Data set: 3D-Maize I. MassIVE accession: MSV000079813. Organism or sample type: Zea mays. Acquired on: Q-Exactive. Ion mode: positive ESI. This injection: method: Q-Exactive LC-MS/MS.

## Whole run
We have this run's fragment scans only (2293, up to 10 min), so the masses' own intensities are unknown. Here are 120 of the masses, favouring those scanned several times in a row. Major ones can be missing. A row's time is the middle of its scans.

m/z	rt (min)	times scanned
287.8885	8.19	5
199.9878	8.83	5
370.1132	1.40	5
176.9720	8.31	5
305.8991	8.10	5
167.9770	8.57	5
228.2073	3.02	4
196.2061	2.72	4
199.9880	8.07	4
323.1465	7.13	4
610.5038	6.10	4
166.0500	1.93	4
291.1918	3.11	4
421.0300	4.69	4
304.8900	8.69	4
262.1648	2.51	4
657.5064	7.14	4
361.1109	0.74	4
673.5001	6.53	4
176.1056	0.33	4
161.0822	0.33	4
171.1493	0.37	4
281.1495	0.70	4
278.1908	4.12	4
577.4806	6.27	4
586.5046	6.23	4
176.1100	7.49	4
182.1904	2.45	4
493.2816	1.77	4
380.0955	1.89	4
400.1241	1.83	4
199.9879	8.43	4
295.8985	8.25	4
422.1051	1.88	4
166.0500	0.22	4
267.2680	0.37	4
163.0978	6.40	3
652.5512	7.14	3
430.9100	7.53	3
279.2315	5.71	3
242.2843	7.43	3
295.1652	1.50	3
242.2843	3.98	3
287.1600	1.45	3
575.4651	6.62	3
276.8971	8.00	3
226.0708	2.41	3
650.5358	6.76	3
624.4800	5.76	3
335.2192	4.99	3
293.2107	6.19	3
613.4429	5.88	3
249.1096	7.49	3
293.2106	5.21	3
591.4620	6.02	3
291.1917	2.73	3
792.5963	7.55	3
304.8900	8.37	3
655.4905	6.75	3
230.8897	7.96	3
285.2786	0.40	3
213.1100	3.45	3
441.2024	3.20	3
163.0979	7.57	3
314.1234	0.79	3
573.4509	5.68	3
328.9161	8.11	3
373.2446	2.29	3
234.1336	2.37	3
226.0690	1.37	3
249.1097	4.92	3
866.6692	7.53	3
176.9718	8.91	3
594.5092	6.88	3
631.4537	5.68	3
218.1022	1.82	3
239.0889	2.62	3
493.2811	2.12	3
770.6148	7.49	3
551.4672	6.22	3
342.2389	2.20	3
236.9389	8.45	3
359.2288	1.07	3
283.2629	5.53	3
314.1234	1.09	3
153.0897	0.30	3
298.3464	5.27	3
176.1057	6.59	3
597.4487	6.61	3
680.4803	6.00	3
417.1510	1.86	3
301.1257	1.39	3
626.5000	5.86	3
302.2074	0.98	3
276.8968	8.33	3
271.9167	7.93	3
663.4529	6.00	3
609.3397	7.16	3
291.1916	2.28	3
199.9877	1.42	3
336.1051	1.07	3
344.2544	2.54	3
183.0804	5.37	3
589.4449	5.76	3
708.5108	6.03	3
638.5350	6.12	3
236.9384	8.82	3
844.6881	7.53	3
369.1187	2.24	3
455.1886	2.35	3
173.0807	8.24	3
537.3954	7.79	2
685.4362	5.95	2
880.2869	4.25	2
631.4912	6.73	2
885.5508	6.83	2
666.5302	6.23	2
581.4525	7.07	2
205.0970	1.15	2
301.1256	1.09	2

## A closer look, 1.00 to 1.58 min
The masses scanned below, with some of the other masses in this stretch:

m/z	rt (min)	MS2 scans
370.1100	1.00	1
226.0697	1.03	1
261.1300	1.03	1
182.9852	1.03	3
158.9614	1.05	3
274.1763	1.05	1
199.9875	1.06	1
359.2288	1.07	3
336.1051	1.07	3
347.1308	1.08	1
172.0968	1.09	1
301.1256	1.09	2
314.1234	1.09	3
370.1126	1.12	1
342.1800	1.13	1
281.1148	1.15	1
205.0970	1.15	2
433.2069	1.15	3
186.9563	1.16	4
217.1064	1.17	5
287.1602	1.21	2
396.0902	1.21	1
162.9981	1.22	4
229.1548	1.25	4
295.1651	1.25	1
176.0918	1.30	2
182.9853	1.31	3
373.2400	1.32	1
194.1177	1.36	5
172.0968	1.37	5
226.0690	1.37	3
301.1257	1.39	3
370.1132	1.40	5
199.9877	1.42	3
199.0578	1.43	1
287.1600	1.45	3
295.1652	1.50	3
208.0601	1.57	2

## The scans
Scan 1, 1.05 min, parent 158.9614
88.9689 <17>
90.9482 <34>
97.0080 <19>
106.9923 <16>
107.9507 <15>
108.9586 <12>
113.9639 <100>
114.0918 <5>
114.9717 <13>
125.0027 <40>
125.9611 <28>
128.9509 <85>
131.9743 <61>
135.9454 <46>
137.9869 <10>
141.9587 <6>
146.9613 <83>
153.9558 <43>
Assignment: Reads as salt cluster ion.

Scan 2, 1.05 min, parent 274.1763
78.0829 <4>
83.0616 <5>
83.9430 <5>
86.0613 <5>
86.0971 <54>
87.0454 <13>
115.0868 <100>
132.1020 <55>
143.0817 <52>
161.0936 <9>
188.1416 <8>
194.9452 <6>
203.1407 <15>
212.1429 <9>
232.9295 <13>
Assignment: C12H24N3O4+; most likely C12H23N3O4 as [M+H]+. No structure assigned.
Fragment ions: 83.0616 C4H7N2+; 86.0971 C5H12N+; 115.0868 C5H11N2O+; 132.1020 C6H14NO2+; 143.0817 C6H11N2O2+
Possible structures for C12H23N3O4 [M+H]+ (probability): Ala-Ala-Leu, CC(C)CC(NC(=O)C(C)NC(=O)C(C)N)C(=O)O: 19%; Ala-Ala-Ile, CCC(C)C(NC(=O)C(C)NC(=O)C(C)N)C(=O)O: 14%; not listed: 67%

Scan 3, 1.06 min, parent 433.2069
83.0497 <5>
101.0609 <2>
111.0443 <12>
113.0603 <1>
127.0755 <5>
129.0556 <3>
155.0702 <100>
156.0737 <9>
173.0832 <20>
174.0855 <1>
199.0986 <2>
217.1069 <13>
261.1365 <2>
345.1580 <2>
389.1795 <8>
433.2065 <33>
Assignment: Tentatively 1,4,7,14,17,20-hexaoxacyclohexacosane-8,13,21,26-tetrone, O=C1CCCCC(=O)OCCOCCOC(=O)CCCCC(=O)OCCOCCO1 (C20H32O10, [M+H]+). Likely class: Carboxylic acids and derivatives.
Fragment ions: 83.0497 C5H7O+; 111.0443 C6H7O2+; 127.0755 C7H11O2+; 155.0702 C8H11O3+; 217.1069 C10H17O5+; 433.2065 C20H33O10+ (precursor)
Possible structures for C20H32O10 [M+H]+ (probability): 1,4,7,14,17,20-hexaoxacyclohexacosane-8,13,21,26-tetrone, O=C1CCCCC(=O)OCCOCCOC(=O)CCCCC(=O)OCCOCCO1: 67%; not listed: 33%

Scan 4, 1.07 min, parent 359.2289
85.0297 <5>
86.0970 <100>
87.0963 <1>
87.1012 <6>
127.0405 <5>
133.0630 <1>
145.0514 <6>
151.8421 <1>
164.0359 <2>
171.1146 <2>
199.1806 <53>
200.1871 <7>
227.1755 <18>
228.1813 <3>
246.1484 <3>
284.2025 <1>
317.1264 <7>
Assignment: Tentatively Ile-Leu-Asn, CCC(C)C(N)C(=O)NC(CC(C)C)C(=O)NC(CC(N)=O)C(=O)O or a related isomer (C16H30N4O5, [M+H]+).
Fragment ions: 86.0970 C5H12N+; 145.0514 C7H5N4+; 199.1806 C11H23N2O+; 227.1755 C12H23N2O2+
Possible structures for C16H30N4O5 [M+H]+ (probability): Ile-Leu-Asn, CCC(C)C(N)C(=O)NC(CC(C)C)C(=O)NC(CC(N)=O)C(=O)O: 11%; Leu-Leu-Asn, CC(C)CC(N)C(=O)NC(CC(C)C)C(=O)NC(CC(N)=O)C(=O)O: 6%; Leu-Ile-Asn, CCC(C)C(NC(=O)C(N)CC(C)C)C(=O)NC(CC(N)=O)C(=O)O: 5%; Ile-Ile-Asn, CCC(C)C(N)C(=O)NC(C(=O)NC(CC(N)=O)C(=O)O)C(C)CC: 5%; not listed: 73%

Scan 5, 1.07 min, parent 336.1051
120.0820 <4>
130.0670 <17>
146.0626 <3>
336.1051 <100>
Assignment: Ion formula C14H19NNaO7+; adduct and structure open. This ion alone may not settle the call.

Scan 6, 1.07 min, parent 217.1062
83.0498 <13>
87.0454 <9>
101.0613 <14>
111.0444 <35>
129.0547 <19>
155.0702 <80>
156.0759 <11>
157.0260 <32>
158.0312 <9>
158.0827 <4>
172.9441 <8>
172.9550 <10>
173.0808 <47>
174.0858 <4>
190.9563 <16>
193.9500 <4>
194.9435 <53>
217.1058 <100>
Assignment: Fragments with one fitting formula: 129.0547 C6H9O3+, 111.0444 C6H7O2+, 83.0498 C5H7O+.

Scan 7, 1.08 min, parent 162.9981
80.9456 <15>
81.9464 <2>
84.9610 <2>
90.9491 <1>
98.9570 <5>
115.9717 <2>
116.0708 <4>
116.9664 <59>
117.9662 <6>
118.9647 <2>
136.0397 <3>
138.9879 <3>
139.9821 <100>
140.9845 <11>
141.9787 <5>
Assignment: Reads as inorganic or metal-containing ion.

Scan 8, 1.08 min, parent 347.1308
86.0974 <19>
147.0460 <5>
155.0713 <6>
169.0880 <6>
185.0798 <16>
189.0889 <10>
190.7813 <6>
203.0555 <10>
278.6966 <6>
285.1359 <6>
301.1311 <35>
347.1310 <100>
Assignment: Neutral losses: C6H10O5 to 185.0798. Fragments with one fitting formula: 155.0713 C8H11O3+.

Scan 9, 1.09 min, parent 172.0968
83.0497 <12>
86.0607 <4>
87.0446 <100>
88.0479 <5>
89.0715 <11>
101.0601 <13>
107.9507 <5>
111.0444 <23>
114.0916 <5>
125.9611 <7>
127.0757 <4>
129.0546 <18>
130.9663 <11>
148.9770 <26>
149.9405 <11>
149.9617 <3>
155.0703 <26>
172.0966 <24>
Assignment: Ion formula probably C8H14NO3+. May be an in-source fragment.
Fragment ions: 83.0497 C5H7O+; 87.0446 C4H7O2+; 101.0601 C5H9O2+; 111.0444 C6H7O2+; 114.0916 C6H12NO+; 129.0546 C6H9O3+; 155.0703 C8H11O3+; 172.0966 C8H14NO3+ (precursor)

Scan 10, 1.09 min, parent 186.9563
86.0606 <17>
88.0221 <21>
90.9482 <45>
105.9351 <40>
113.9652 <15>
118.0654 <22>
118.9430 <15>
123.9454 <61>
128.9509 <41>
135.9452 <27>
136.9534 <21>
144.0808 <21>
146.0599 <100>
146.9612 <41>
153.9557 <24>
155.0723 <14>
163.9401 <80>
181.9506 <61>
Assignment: Reads as inorganic or metal-containing ion.

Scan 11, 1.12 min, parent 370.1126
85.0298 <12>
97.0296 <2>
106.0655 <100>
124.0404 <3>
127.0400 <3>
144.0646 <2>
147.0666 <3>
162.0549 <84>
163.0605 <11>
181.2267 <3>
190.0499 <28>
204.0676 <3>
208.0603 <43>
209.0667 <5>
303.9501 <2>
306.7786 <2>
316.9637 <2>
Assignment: C16H20NO9+; most likely C16H19NO9 as [M+H]+. No structure assigned.
Fragment ions: 106.0655 C7H8N+; 162.0549 C9H8NO2+; 190.0499 C10H8NO3+; 208.0603 C10H10NO4+

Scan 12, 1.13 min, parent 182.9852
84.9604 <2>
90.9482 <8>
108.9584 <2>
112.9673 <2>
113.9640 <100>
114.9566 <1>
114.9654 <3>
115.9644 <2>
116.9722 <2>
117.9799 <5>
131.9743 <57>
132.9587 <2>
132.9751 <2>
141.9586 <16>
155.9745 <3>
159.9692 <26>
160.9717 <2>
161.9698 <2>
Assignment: Reads as inorganic or metal-containing ion.

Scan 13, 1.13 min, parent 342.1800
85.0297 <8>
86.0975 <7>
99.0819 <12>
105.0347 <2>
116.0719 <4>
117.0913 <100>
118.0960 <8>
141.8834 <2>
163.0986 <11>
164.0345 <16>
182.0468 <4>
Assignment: Fragments with one fitting formula: 163.0986 C8H11N4+, 117.0913 C6H13O2+.

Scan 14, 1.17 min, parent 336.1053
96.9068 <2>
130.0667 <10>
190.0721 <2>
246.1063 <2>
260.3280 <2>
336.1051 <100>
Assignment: Ion formula C14H19NNaO7+; adduct and structure open. This ion alone may not settle the call.

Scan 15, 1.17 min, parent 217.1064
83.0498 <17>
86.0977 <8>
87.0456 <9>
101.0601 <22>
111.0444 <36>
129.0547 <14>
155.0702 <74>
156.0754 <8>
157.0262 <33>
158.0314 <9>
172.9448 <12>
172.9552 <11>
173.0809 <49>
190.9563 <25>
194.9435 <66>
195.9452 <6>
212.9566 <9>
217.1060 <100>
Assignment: Fragments with one fitting formula: 129.0547 C6H9O3+, 111.0444 C6H7O2+, 101.0601 C5H9O2+, 83.0498 C5H7O+.

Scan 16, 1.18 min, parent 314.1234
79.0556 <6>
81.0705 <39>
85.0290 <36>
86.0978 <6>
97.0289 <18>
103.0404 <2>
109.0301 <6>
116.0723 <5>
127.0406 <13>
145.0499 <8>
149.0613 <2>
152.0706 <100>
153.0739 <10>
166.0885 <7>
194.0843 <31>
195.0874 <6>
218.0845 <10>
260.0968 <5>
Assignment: Ion formula probably C14H20NO7+. This ion alone may not settle the call.
Fragment ions: 81.0705 C6H9+; 85.0290 C4H5O2+; 97.0289 C5H5O2+; 145.0499 C6H9O4+; 152.0706 C8H10NO2+

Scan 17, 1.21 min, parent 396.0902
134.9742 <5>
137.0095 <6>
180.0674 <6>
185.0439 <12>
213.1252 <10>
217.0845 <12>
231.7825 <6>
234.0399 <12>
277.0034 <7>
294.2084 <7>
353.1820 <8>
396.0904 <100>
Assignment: Tentatively DIMBOA + O-Hex, COc1ccc2c(c1)OC(OC1OC(CO)C(O)C(O)C1O)C(=O)N2O or a related isomer (C15H19NO10, [M+Na]+).

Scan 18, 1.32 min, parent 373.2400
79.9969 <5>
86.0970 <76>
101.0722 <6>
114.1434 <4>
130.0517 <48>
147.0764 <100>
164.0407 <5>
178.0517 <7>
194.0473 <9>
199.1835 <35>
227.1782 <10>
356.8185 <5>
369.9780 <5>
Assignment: Fragments with one fitting formula: 147.0764 C5H11N2O3+, 86.0970 C5H12N+.

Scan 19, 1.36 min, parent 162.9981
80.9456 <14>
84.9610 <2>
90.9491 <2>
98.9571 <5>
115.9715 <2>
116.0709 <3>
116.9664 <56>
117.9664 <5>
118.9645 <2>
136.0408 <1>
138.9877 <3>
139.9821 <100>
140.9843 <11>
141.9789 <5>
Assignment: Reads as inorganic or metal-containing ion.

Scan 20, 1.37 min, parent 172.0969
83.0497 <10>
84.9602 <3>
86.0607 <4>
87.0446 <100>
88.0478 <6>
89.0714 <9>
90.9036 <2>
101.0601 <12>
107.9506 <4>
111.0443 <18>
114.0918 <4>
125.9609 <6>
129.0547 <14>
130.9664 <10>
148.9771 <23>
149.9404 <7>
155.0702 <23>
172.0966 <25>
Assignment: Ion formula probably C8H14NO3+.
Fragment ions: 83.0497 C5H7O+; 87.0446 C4H7O2+; 101.0601 C5H9O2+; 111.0443 C6H7O2+; 129.0547 C6H9O3+; 155.0702 C8H11O3+; 172.0966 C8H14NO3+ (precursor)

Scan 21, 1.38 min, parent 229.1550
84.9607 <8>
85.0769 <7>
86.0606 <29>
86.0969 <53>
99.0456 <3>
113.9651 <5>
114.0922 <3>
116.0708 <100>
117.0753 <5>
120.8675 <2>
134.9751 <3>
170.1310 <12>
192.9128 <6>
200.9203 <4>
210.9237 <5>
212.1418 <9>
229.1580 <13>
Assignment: Tentatively H-Ile-Pro-OH, CCC(C)C(N)C(=O)N1CCCC1C(=O)O or a related isomer (C11H20N2O3, [M+H]+). Likely class: Carboxylic acids and derivatives.
Fragment ions: 85.0769 C4H9N2+; 86.0606 C4H8NO+; 86.0969 C5H12N+; 116.0708 C5H10NO2+; 229.1580 C11H21N2O3+ (precursor)
Possible structures for C11H20N2O3 [M+H]+ (probability): H-Ile-Pro-OH, CCC(C)C(N)C(=O)N1CCCC1C(=O)O: 18%; Leucylproline, CC(C)CC(N)C(=O)N1CCCC1C(=O)O: 9%; not listed: 73%

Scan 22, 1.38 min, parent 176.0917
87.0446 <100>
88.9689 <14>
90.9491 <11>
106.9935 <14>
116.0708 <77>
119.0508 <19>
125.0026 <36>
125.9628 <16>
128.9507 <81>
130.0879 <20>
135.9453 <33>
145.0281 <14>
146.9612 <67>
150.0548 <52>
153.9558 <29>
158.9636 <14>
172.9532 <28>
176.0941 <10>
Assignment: C7H14NO4+; most likely C7H13NO4 as [M+H]+. No structure assigned. Some main peaks are unassigned, so the spectrum may be mixed.

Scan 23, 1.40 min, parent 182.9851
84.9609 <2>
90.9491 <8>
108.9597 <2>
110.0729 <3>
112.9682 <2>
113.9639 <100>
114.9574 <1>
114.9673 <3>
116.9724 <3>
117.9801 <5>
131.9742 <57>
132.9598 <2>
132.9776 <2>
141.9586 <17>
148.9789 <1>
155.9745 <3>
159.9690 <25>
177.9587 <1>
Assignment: Reads as inorganic or metal-containing ion.

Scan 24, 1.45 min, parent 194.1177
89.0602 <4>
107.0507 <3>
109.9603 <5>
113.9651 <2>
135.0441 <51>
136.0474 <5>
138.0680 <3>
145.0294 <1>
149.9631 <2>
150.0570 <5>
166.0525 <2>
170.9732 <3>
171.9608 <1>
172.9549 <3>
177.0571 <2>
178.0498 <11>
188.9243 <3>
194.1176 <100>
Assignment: Ion formula C11H16NO2+; adduct and structure open. This scan alone may not settle the call.
Fragment ions: 135.0441 C8H7O2+; 194.1176 C11H16NO2+ (precursor)

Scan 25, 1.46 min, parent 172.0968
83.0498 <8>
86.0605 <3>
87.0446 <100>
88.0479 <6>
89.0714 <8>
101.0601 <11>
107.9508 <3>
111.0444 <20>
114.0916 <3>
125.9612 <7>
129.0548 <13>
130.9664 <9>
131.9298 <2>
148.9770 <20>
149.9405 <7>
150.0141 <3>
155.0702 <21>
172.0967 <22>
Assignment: Ion formula probably C8H14NO3+.
Fragment ions: 83.0498 C5H7O+; 87.0446 C4H7O2+; 101.0601 C5H9O2+; 111.0444 C6H7O2+; 129.0548 C6H9O3+; 155.0702 C8H11O3+; 172.0967 C8H14NO3+ (precursor)

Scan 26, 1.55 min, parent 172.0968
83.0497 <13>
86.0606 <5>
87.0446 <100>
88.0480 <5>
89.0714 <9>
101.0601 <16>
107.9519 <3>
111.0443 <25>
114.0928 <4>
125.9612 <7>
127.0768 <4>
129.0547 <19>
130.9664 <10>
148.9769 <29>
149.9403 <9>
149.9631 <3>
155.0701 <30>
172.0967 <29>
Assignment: Ion formula probably C8H14NO3+.
Fragment ions: 83.0497 C5H7O+; 86.0606 C4H8NO+; 87.0446 C4H7O2+; 101.0601 C5H9O2+; 111.0443 C6H7O2+; 129.0547 C6H9O3+; 155.0701 C8H11O3+; 172.0967 C8H14NO3+ (precursor)

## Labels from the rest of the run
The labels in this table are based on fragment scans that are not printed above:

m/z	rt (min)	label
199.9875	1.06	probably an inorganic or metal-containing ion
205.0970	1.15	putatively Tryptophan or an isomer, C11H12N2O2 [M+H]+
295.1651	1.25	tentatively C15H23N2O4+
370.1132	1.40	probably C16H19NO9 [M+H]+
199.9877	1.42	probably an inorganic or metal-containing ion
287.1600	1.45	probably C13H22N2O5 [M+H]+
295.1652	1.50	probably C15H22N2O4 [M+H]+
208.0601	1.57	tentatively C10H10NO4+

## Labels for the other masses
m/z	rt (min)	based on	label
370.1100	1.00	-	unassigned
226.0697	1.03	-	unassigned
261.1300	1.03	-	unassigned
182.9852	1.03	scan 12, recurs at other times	probably an inorganic or metal-containing ion (perhaps background, or a peak's tail)
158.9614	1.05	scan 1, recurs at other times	probably a salt cluster ion (perhaps background, or a peak's tail)
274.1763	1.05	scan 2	probably C12H23N3O4 [M+H]+
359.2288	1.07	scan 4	tentatively Ile-Leu-Asn or an isomer, C16H30N4O5 [M+H]+
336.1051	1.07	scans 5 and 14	probably C14H19NNaO7+
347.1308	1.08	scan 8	unassigned
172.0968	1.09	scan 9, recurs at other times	tentatively C8H14NO3+ (perhaps background, or a peak's tail)
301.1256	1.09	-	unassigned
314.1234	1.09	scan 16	tentatively C14H20NO7+
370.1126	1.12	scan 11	probably C16H19NO9 [M+H]+
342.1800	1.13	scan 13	unassigned
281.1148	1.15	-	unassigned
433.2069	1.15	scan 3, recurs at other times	tentatively 1,4,7,14,17,20-hexaoxacyclohexacosane-8,13,21,26-tetrone, C20H32O10 [M+H]+, usually a lab contaminant (perhaps background, or a peak's tail)
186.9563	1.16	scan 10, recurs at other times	probably an inorganic or metal-containing ion (perhaps background, or a peak's tail)
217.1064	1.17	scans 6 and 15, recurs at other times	unassigned (perhaps background, or a peak's tail)
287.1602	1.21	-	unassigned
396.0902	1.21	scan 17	tentatively DIMBOA + O-Hex or an isomer, C15H19NO10 [M+Na]+
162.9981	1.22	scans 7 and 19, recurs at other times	probably an inorganic or metal-containing ion (perhaps background, or a peak's tail)
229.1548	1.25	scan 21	tentatively H-Ile-Pro-OH or an isomer, C11H20N2O3 [M+H]+
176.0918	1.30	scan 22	probably C7H13NO4 [M+H]+ (the spectrum may be mixed)
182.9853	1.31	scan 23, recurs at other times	probably an inorganic or metal-containing ion (perhaps background, or a peak's tail)
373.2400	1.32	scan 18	unassigned
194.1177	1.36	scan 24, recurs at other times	probably C11H16NO2+ (perhaps background, or a peak's tail)
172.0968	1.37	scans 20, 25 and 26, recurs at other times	tentatively C8H14NO3+ (perhaps background, or a peak's tail)
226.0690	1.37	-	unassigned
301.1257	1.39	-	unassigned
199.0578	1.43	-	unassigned